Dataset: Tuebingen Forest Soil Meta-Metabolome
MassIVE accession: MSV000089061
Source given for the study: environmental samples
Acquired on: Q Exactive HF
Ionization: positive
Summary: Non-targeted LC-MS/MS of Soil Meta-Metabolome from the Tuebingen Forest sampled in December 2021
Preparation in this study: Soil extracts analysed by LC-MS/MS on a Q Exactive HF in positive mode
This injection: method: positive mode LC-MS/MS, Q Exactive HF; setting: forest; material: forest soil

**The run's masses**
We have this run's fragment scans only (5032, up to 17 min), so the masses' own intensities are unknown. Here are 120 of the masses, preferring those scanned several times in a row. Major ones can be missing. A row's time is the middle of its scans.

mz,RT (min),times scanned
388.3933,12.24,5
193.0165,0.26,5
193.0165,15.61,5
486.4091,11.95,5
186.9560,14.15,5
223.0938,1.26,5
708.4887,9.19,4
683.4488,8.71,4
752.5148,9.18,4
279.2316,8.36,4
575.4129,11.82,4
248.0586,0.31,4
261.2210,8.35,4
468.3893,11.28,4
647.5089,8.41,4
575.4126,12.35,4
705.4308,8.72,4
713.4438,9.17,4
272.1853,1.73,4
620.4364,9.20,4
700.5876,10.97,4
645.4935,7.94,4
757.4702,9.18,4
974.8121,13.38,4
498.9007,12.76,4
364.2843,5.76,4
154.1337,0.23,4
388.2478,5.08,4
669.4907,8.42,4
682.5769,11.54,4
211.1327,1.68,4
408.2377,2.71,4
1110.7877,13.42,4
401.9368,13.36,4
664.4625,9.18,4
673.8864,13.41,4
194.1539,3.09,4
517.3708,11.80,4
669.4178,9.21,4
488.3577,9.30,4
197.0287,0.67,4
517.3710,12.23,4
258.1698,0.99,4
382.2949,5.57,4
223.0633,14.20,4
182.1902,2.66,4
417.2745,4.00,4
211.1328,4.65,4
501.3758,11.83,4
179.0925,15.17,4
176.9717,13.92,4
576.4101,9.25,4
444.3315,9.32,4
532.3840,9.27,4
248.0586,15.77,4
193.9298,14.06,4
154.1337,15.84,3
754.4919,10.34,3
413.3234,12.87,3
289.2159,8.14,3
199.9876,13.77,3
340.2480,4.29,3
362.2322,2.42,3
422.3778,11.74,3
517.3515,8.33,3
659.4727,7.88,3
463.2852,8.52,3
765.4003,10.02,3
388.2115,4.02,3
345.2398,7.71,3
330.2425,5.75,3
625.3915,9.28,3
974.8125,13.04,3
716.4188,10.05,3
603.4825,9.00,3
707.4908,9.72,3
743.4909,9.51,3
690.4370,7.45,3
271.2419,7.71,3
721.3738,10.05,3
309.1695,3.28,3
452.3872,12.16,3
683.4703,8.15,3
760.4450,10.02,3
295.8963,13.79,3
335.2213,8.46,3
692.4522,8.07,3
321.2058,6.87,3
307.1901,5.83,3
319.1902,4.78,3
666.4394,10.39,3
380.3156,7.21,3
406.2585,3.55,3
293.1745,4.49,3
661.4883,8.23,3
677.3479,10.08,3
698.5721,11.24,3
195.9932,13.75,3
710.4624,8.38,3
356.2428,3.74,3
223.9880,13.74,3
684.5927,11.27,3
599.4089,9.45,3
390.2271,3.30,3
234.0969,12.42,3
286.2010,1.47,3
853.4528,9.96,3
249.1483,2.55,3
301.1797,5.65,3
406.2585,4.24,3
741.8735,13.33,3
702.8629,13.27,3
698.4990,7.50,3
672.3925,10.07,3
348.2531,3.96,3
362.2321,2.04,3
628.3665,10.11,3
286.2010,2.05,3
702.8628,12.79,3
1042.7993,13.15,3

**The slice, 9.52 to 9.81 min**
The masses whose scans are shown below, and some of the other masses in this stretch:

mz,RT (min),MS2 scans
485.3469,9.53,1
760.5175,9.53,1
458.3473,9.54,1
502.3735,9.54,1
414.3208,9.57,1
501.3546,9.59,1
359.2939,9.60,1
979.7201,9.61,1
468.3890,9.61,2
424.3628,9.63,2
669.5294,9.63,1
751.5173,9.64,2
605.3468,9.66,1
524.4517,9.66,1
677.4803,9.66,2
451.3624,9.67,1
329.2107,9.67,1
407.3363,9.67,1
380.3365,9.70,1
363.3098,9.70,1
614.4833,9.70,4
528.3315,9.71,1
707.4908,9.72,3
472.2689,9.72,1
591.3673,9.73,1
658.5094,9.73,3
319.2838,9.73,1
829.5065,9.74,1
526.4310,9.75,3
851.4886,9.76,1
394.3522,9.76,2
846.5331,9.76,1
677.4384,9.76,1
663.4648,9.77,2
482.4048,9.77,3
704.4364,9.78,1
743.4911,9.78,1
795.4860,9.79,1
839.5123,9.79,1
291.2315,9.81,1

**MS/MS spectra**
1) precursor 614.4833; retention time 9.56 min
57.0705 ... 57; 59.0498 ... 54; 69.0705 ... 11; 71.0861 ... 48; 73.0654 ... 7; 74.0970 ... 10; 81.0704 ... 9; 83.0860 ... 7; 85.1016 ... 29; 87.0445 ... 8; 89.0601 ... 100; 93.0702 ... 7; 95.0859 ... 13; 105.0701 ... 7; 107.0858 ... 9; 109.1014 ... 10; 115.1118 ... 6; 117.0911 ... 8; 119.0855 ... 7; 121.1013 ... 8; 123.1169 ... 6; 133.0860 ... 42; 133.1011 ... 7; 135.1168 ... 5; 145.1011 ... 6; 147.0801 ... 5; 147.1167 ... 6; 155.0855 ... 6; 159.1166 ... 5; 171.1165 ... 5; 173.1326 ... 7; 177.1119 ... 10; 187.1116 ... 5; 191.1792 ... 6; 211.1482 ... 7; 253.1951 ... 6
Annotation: [M+NH4]+ of C31H64O10; a weak lead is CCCCCCCCCCCCCOCCOCCOCCOCCOCCOCCOCCOCCOCCO or something close to it. (p = 0.52). Likely class: Organooxygen compounds.
Assigned peaks:
253.1951: C19H25+
211.1482: C16H19+
191.1792: C14H23+
187.1116: C13H15O+
177.1119: C8H17O4+
155.0855: C12H11+
119.0855: C9H11+
117.0911: C6H13O2+
115.1118: C7H15O+
109.1014: C8H13+
107.0858: C8H11+
105.0701: C8H9+
95.0859: C7H11+
93.0702: C7H9+
89.0601: C4H9O2+
87.0445: C4H7O2+
85.1016: C6H13+
83.0860: C6H11+
81.0704: C6H9+
73.0654: C4H9O+
71.0861: C5H11+
69.0705: C5H9+
59.0498: C3H7O+
57.0705: C4H9+
Chance of each structure for C31H64O10 [M+NH4]+:
CCCCCCCCCCCCCOCCOCCOCCOCCOCCOCCOCCOCCOCCO (9%)
CCCCCCCCCCOCC(C)OCC(C)OCC(C)OCCOCCOCCOCCOCCOCCO (7%)
CCCCCCCOCC(C)OCC(C)OCC(C)OCC(C)OCC(C)OCC(C)OCCOCCOCCO (in silico) (5%)
other (79%)

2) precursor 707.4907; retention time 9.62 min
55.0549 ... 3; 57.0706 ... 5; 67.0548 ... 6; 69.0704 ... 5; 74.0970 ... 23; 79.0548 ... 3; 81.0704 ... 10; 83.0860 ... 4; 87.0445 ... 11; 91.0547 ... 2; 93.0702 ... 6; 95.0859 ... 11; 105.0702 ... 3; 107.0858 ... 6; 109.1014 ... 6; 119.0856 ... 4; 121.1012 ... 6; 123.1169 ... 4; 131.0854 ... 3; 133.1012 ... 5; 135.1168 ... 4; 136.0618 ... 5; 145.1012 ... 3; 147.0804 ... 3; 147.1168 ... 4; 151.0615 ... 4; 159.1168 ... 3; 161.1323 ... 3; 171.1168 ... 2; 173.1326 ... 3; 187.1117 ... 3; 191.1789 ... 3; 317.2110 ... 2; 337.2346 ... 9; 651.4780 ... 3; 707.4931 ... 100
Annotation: Tentative composition C35H72NaO12+. This ion alone may not settle the call. (p = 0.53).
Assigned peaks:
707.4931: C35H72NaO12+ (precursor)
317.2110: C20H29O3+
191.1789: C14H23+
187.1117: C13H15O+
161.1323: C12H17+
119.0856: C9H11+
109.1014: C8H13+
107.0858: C8H11+
105.0702: C8H9+
95.0859: C7H11+
93.0702: C7H9+
91.0547: C7H7+
87.0445: C4H7O2+
83.0860: C6H11+
81.0704: C6H9+
79.0548: C6H7+
69.0704: C5H9+
67.0548: C5H7+
57.0706: C4H9+
55.0549: C4H7+

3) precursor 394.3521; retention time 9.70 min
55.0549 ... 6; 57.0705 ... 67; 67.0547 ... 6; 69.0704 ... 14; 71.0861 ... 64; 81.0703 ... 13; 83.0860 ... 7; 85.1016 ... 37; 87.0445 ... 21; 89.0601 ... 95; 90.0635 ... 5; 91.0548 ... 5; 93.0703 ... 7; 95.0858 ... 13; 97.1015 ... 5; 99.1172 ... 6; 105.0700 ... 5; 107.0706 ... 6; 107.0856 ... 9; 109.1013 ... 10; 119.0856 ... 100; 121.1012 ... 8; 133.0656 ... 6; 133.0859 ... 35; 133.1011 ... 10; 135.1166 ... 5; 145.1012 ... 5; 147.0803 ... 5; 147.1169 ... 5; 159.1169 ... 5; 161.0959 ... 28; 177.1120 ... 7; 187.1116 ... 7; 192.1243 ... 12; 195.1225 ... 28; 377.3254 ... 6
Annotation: Tentative composition C21H48NO5+. (p = 0.58).
Assigned peaks:
195.1225: C8H19O5+ (loss of C13H29N)
192.1243: C8H18NO4+
119.0856: C9H11+
109.1013: C8H13+
107.0856: C8H11+
107.0706: C4H11O3+
105.0700: C8H9+
99.1172: C7H15+
97.1015: C7H13+
95.0858: C7H11+
93.0703: C7H9+
91.0548: C7H7+
87.0445: C4H7O2+
85.1016: C6H13+
83.0860: C6H11+
81.0703: C6H9+
71.0861: C5H11+
69.0704: C5H9+
67.0547: C5H7+
57.0705: C4H9+
55.0549: C4H7+
Chance of each structure for C21H44O5 [M+NH4]+:
2-[2-[2-(2-tridecoxyethoxy)ethoxy]ethoxy]ethanol, CCCCCCCCCCCCCOCCOCCOCCOCCO (34%)
other (66%)

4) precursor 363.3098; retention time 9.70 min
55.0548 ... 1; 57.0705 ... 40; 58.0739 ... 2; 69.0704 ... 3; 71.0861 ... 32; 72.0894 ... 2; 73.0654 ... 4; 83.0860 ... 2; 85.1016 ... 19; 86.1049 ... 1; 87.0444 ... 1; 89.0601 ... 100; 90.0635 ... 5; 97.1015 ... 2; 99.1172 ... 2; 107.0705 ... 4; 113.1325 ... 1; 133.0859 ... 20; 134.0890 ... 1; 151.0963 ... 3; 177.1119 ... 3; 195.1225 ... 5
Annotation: Level 2: 3,6,9,12-Tetraoxatetracosan-1-ol | C20H42O5 | [M+H]+ | CCCCCCCCCCCCOCCOCCOCCOCCO Chain isomers are possible.
Assigned peaks:
195.1225: C8H19O5+ (loss of C12H24)
151.0963: C6H15O4+
113.1325: C8H17+
107.0705: C4H11O3+
99.1172: C7H15+
97.1015: C7H13+
87.0444: C4H7O2+
85.1016: C6H13+
83.0860: C6H11+
73.0654: C4H9O+
71.0861: C5H11+
69.0704: C5H9+
57.0705: C4H9+
55.0548: C4H7+

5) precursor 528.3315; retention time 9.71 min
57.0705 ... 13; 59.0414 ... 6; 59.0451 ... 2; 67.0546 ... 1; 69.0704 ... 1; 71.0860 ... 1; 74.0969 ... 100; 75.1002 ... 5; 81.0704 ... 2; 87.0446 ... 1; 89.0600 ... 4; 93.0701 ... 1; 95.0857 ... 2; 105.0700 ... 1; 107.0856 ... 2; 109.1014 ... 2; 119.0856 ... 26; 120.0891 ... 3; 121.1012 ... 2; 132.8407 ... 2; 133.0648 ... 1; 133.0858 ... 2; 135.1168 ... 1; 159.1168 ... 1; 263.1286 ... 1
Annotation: Tentative composition C31H46NO6+. (p = 0.51).
Assigned peaks:
119.0856: C9H11+
74.0969: C4H12N+
57.0705: C4H9+

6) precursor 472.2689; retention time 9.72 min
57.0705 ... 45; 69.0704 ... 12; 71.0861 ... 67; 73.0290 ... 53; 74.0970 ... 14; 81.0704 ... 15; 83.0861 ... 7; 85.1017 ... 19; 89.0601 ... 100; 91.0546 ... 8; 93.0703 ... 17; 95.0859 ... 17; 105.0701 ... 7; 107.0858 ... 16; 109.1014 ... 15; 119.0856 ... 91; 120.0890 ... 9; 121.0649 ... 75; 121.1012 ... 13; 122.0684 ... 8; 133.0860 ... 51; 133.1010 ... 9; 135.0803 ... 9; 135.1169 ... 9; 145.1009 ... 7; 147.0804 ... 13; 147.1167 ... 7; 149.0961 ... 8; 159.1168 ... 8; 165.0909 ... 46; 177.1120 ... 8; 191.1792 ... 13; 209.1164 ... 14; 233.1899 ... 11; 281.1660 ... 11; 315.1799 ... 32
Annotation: Tentative composition C27H38NO6+. (p = 0.60).
Assigned peaks:
315.1799: C16H27O6+ (loss of C11H11N)
233.1899: C16H25O+
191.1792: C14H23+
165.0909: C10H13O2+
135.0803: C9H11O+
121.0649: C8H9O+
119.0856: C9H11+
109.1014: C8H13+
107.0858: C8H11+
105.0701: C8H9+
95.0859: C7H11+
93.0703: C7H9+
91.0546: C7H7+
85.1017: C6H13+
83.0861: C6H11+
81.0704: C6H9+
73.0290: C3H5O2+
71.0861: C5H11+
69.0704: C5H9+
57.0705: C4H9+

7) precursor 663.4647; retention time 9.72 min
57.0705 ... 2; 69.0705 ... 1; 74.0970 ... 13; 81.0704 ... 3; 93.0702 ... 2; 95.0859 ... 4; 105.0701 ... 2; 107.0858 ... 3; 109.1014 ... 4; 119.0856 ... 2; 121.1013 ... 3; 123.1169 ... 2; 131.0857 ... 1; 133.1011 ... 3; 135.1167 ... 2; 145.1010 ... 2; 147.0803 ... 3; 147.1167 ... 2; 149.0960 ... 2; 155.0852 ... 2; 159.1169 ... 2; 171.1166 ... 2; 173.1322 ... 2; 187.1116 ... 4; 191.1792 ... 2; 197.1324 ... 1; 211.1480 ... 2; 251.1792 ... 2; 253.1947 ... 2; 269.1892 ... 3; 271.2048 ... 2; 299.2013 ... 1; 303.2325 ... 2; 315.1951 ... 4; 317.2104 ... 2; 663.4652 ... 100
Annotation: Tentative composition C33H68NaO11+. This ion alone may not settle the call. (p = 0.71).
Assigned peaks:
663.4652: C33H68NaO11+ (precursor)
315.1951: C20H27O3+
303.2325: C20H31O2+
299.2013: C20H27O2+
253.1947: C19H25+
251.1792: C19H23+
211.1480: C16H19+
197.1324: C15H17+
191.1792: C14H23+
187.1116: C13H15O+
155.0852: C12H11+
119.0856: C9H11+
109.1014: C8H13+
107.0858: C8H11+
105.0701: C8H9+
95.0859: C7H11+
93.0702: C7H9+
81.0704: C6H9+
69.0705: C5H9+
57.0705: C4H9+

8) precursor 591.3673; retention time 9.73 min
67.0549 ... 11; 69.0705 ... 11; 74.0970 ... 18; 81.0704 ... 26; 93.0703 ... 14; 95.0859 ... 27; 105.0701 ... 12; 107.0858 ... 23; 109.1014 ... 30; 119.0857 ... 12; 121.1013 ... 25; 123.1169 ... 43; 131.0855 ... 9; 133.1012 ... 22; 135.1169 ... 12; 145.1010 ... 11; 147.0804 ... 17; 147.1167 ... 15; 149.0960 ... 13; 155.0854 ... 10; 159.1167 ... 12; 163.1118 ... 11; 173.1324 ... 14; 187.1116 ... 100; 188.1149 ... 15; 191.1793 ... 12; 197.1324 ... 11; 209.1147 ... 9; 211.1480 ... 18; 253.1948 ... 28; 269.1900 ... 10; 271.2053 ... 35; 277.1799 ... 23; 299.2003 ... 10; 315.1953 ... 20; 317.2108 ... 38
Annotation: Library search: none. Formula: undetermined. Fragments with one fitting formula: 163.1118 C11H15O+, 155.0854 C12H11+, 119.0857 C9H11+, 109.1014 C8H13+, 107.0858 C8H11+, 105.0701 C8H9+, 95.0859 C7H11+, 93.0703 C7H9+, 81.0704 C6H9+.

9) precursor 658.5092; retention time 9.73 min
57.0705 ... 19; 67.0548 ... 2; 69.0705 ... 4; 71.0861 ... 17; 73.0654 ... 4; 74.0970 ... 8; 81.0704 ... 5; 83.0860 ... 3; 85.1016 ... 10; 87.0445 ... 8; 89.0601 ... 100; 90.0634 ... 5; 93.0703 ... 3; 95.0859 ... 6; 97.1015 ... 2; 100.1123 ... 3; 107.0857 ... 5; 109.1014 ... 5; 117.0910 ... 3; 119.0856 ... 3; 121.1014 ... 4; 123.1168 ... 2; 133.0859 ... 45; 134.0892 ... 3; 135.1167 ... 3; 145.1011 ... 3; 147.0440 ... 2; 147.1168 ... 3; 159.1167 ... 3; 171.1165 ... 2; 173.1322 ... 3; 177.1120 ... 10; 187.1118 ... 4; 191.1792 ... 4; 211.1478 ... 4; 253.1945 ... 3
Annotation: Tentative composition C33H72NO11+. This scan alone may not settle the call. (p = 0.73).
Assigned peaks:
191.1792: C14H23+
177.1120: C8H17O4+
109.1014: C8H13+
107.0857: C8H11+
95.0859: C7H11+
89.0601: C4H9O2+
87.0445: C4H7O2+
85.1016: C6H13+
81.0704: C6H9+
73.0654: C4H9O+
71.0861: C5H11+
69.0705: C5H9+
57.0705: C4H9+
Chance of each structure for C33H68O11 [M+NH4]+:
C13-Alcohol-10-ethoxylate, CCCCCCCCCCCCCOCCOCCOCCOCCOCCOCCOCCOCCOCCOCCO (10%)
other (90%)

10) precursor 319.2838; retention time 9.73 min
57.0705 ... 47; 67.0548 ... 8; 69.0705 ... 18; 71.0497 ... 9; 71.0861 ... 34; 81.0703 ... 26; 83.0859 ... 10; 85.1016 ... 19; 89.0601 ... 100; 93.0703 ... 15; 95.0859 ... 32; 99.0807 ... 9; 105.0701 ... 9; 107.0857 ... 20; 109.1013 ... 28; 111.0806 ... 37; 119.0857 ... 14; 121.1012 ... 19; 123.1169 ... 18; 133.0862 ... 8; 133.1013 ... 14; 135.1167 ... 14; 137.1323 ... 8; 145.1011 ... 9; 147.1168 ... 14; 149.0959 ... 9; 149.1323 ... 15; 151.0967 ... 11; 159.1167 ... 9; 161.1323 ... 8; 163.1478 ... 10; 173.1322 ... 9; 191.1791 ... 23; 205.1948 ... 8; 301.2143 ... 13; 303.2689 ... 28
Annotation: Tentative composition C18H39O4+. (p = 0.60).
Assigned peaks:
205.1948: C15H25+
163.1478: C12H19+
161.1323: C12H17+
151.0967: C6H15O4+ (loss of C12H24)
149.1323: C11H17+
137.1323: C10H17+
119.0857: C9H11+
111.0806: C7H11O+
109.1013: C8H13+
107.0857: C8H11+
105.0701: C8H9+
99.0807: C6H11O+
95.0859: C7H11+
93.0703: C7H9+
85.1016: C6H13+
83.0859: C6H11+
81.0703: C6H9+
71.0861: C5H11+
71.0497: C4H7O+
69.0705: C5H9+
67.0548: C5H7+
57.0705: C4H9+

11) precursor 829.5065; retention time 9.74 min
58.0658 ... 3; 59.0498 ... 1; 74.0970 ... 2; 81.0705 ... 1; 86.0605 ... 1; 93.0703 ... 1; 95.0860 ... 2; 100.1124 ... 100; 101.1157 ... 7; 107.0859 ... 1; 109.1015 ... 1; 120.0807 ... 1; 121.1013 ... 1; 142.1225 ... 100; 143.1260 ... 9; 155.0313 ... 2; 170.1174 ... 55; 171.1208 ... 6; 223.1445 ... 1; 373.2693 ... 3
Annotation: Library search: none. Formula: undetermined. Fragments with one fitting formula: 170.1174 C9H16NO2+, 142.1225 C8H16NO+, 100.1124 C6H14N+.

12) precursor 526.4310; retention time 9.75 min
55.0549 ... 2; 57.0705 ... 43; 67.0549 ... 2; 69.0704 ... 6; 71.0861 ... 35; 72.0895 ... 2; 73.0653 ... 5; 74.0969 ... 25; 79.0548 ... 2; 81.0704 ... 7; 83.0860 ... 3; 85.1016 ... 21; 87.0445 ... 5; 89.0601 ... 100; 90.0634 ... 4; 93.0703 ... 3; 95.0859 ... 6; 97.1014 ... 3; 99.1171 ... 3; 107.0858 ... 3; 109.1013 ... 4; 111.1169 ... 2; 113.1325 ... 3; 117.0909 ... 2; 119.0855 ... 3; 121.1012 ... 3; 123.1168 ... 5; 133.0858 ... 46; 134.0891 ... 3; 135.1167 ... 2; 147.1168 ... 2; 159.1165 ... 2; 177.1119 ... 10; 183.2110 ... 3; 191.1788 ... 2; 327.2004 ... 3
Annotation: The ion is C27H60NO8+. (p = 0.95). Likely class: Organooxygen compounds.
Assigned peaks:
95.0859: C7H11+
87.0445: C4H7O2+
85.1016: C6H13+
81.0704: C6H9+
73.0653: C4H9O+
71.0861: C5H11+
69.0704: C5H9+
57.0705: C4H9+

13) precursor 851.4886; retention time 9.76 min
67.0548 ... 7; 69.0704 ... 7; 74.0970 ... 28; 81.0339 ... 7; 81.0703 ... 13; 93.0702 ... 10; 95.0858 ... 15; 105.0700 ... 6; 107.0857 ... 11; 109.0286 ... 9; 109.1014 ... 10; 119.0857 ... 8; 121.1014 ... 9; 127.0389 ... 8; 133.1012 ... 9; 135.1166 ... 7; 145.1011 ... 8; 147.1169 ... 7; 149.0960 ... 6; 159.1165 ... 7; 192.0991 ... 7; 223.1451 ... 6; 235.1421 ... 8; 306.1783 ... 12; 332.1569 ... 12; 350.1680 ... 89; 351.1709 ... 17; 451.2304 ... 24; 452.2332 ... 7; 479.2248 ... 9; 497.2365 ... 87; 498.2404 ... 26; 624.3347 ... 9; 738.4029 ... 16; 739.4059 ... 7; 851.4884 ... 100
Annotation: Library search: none. Formula: undetermined. Fragments with one fitting formula: 127.0389 C6H7O3+, 119.0857 C9H11+, 109.1014 C8H13+, 109.0286 C6H5O2+, 107.0857 C8H11+, 105.0700 C8H9+, 95.0858 C7H11+, 93.0702 C7H9+, 81.0703 C6H9+, 81.0339 C5H5O+, 74.0970 C4H12N+, 69.0704 C5H9+.

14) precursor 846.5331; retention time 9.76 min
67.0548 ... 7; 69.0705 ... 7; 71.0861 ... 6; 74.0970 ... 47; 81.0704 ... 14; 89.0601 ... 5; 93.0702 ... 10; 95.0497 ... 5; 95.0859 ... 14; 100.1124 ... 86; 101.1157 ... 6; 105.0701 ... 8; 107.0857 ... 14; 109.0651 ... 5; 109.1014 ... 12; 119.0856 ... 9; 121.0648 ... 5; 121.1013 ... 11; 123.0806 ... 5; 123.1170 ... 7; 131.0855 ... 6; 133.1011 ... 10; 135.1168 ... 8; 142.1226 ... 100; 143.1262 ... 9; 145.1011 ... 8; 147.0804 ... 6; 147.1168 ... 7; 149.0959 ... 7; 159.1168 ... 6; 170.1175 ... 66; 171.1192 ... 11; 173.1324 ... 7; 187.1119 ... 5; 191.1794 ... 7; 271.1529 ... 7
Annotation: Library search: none. Formula: undetermined. Fragments with one fitting formula: 170.1175 C9H16NO2+, 142.1226 C8H16NO+, 123.0806 C8H11O+, 121.0648 C8H9O+, 119.0856 C9H11+, 109.1014 C8H13+, 109.0651 C7H9O+, 107.0857 C8H11+, 105.0701 C8H9+, 100.1124 C6H14N+, 95.0859 C7H11+, 95.0497 C6H7O+, 93.0702 C7H9+, 89.0601 C4H9O2+, 81.0704 C6H9+, 74.0970 C4H12N+, 71.0861 C5H11+, 67.0548 C5H7+.

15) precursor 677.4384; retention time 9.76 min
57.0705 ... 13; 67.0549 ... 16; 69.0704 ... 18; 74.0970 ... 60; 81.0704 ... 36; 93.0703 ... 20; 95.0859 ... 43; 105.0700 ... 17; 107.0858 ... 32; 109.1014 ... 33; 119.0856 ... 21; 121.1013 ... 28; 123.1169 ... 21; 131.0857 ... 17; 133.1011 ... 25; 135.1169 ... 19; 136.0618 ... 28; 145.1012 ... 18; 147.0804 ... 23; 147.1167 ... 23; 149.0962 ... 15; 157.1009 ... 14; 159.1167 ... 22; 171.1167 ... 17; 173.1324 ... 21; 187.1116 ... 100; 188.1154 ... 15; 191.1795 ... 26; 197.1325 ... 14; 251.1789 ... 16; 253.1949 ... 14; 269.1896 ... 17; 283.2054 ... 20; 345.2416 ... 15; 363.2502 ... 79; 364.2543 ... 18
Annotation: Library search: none. Formula: undetermined. Fragments with one fitting formula: 136.0618 C5H6N5+, 119.0856 C9H11+, 109.1014 C8H13+, 107.0858 C8H11+, 105.0700 C8H9+, 95.0859 C7H11+, 93.0703 C7H9+, 81.0704 C6H9+, 74.0970 C4H12N+.

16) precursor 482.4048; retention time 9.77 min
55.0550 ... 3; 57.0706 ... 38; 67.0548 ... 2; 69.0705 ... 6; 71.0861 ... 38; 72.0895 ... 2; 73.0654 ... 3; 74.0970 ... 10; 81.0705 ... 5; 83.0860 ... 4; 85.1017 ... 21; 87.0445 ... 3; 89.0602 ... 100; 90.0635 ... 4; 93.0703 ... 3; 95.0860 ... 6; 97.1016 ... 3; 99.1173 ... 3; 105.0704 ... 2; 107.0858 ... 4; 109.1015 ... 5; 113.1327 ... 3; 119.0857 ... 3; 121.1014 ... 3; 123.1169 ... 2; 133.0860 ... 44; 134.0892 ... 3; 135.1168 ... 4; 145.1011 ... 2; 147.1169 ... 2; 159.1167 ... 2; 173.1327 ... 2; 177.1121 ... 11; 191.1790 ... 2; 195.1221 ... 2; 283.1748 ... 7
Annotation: Likely formula C25H52O7 ([M+NH4]+, ion C25H56NO7+). (p = 0.97).
Assigned peaks:
283.1748: C12H27O7+ (loss of C13H29N)
109.1015: C8H13+
107.0858: C8H11+
95.0860: C7H11+
85.1017: C6H13+
83.0860: C6H11+
81.0705: C6H9+
71.0861: C5H11+
69.0705: C5H9+
57.0706: C4H9+

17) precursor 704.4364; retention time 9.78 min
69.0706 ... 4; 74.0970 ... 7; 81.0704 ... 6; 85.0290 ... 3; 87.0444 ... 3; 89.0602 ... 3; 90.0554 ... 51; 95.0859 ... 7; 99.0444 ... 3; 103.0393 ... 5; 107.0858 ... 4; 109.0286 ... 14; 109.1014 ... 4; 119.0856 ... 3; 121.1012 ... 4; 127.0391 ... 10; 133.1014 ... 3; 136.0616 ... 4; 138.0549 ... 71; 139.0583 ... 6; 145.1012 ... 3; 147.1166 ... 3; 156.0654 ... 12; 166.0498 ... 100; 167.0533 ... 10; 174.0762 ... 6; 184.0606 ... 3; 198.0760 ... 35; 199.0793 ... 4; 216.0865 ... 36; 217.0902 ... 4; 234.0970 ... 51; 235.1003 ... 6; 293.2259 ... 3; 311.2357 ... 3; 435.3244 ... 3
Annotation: Likely formula C39H61NO10 ([M+H]+, ion C39H62NO10+). (p = 0.83). Likely class: Prenol lipids.
Assigned peaks:
234.0970: C9H16NO6+
216.0865: C9H14NO5+
198.0760: C9H12NO4+
174.0762: C7H12NO4+
166.0498: C8H8NO3+
156.0654: C7H10NO3+
138.0549: C7H8NO2+
136.0616: C4H10NO4+
127.0391: C6H7O3+
109.0286: C6H5O2+
107.0858: C8H11+
103.0393: C4H7O3+
95.0859: C7H11+
90.0554: C3H8NO2+
81.0704: C6H9+
74.0970: C4H12N+

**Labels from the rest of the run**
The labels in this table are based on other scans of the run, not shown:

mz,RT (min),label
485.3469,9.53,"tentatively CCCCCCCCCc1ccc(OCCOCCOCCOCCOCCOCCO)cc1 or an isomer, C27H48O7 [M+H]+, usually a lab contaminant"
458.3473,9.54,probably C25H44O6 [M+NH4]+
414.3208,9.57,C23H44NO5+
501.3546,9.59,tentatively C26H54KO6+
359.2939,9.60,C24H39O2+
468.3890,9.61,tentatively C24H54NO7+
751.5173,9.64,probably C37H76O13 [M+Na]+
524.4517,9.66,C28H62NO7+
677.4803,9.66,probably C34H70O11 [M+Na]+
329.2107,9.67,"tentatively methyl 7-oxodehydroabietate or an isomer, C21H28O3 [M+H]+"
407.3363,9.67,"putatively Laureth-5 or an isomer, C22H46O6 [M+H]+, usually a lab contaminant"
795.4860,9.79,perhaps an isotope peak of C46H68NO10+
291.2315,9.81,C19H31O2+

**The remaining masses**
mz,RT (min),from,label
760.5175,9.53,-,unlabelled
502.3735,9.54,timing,"probably [M+NH4]+ of the molecule that gives 485.3469 (tentatively CCCCCCCCCc1ccc(OCCOCCOCCOCCOCCOCCO)cc1 or an isomer), usually a lab contaminant"
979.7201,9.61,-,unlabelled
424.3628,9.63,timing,"probably [M+NH4]+ of the molecule that gives 407.3363 (putatively Laureth-5 or an isomer), usually a lab contaminant"
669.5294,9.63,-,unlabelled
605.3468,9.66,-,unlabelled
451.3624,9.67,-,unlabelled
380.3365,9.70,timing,"probably [M+NH4]+ of the molecule that gives 363.3098 (putatively 3,6,9,12-Tetraoxatetracosan-1-ol or an isomer), usually a lab contaminant"
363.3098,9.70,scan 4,"putatively 3,6,9,12-Tetraoxatetracosan-1-ol or an isomer, C20H42O5 [M+H]+, usually a lab contaminant"
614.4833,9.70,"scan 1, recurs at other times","tentatively CCCCCCCCCCCCCOCCOCCOCCOCCOCCOCCOCCOCCOCCO or an isomer, C31H64O10 [M+NH4]+, usually a lab contaminant (perhaps background, or a peak's tail)"
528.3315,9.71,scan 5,tentatively C31H46NO6+
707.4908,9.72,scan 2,tentatively C35H72NaO12+
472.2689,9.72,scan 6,tentatively C27H38NO6+
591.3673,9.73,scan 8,unlabelled
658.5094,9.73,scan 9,tentatively C33H72NO11+
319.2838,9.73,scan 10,tentatively C18H39O4+
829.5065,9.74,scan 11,unlabelled
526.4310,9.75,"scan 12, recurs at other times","C27H60NO8+ (perhaps background, or a peak's tail)"
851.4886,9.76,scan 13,unlabelled
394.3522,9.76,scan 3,tentatively C21H48NO5+
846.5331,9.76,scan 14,unlabelled
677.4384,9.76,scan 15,unlabelled
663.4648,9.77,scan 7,tentatively C33H68NaO11+
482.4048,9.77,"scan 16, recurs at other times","probably C25H52O7 [M+NH4]+ (perhaps background, or a peak's tail)"
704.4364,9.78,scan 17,probably C39H61NO10 [M+H]+
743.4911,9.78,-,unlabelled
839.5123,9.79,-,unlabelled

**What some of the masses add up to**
- At 9.53 min, 2 masses probably come from one molecule, tentatively CCCCCCCCCc1ccc(OCCOCCOCCOCCOCCOCCO)cc1 or an isomer (C27H48O7), usually a lab contaminant: 485.3469 [M+H]+ and 502.3735 [M+NH4]+.
- At 9.67 min, 2 masses probably come from one molecule, putatively Laureth-5 or an isomer (C22H46O6), usually a lab contaminant: 407.3363 [M+H]+ and 424.3628 [M+NH4]+.
- At 9.70 min, 2 masses probably come from one molecule, putatively 3,6,9,12-Tetraoxatetracosan-1-ol or an isomer (C20H42O5), usually a lab contaminant: 363.3098 [M+H]+ and 380.3365 [M+NH4]+.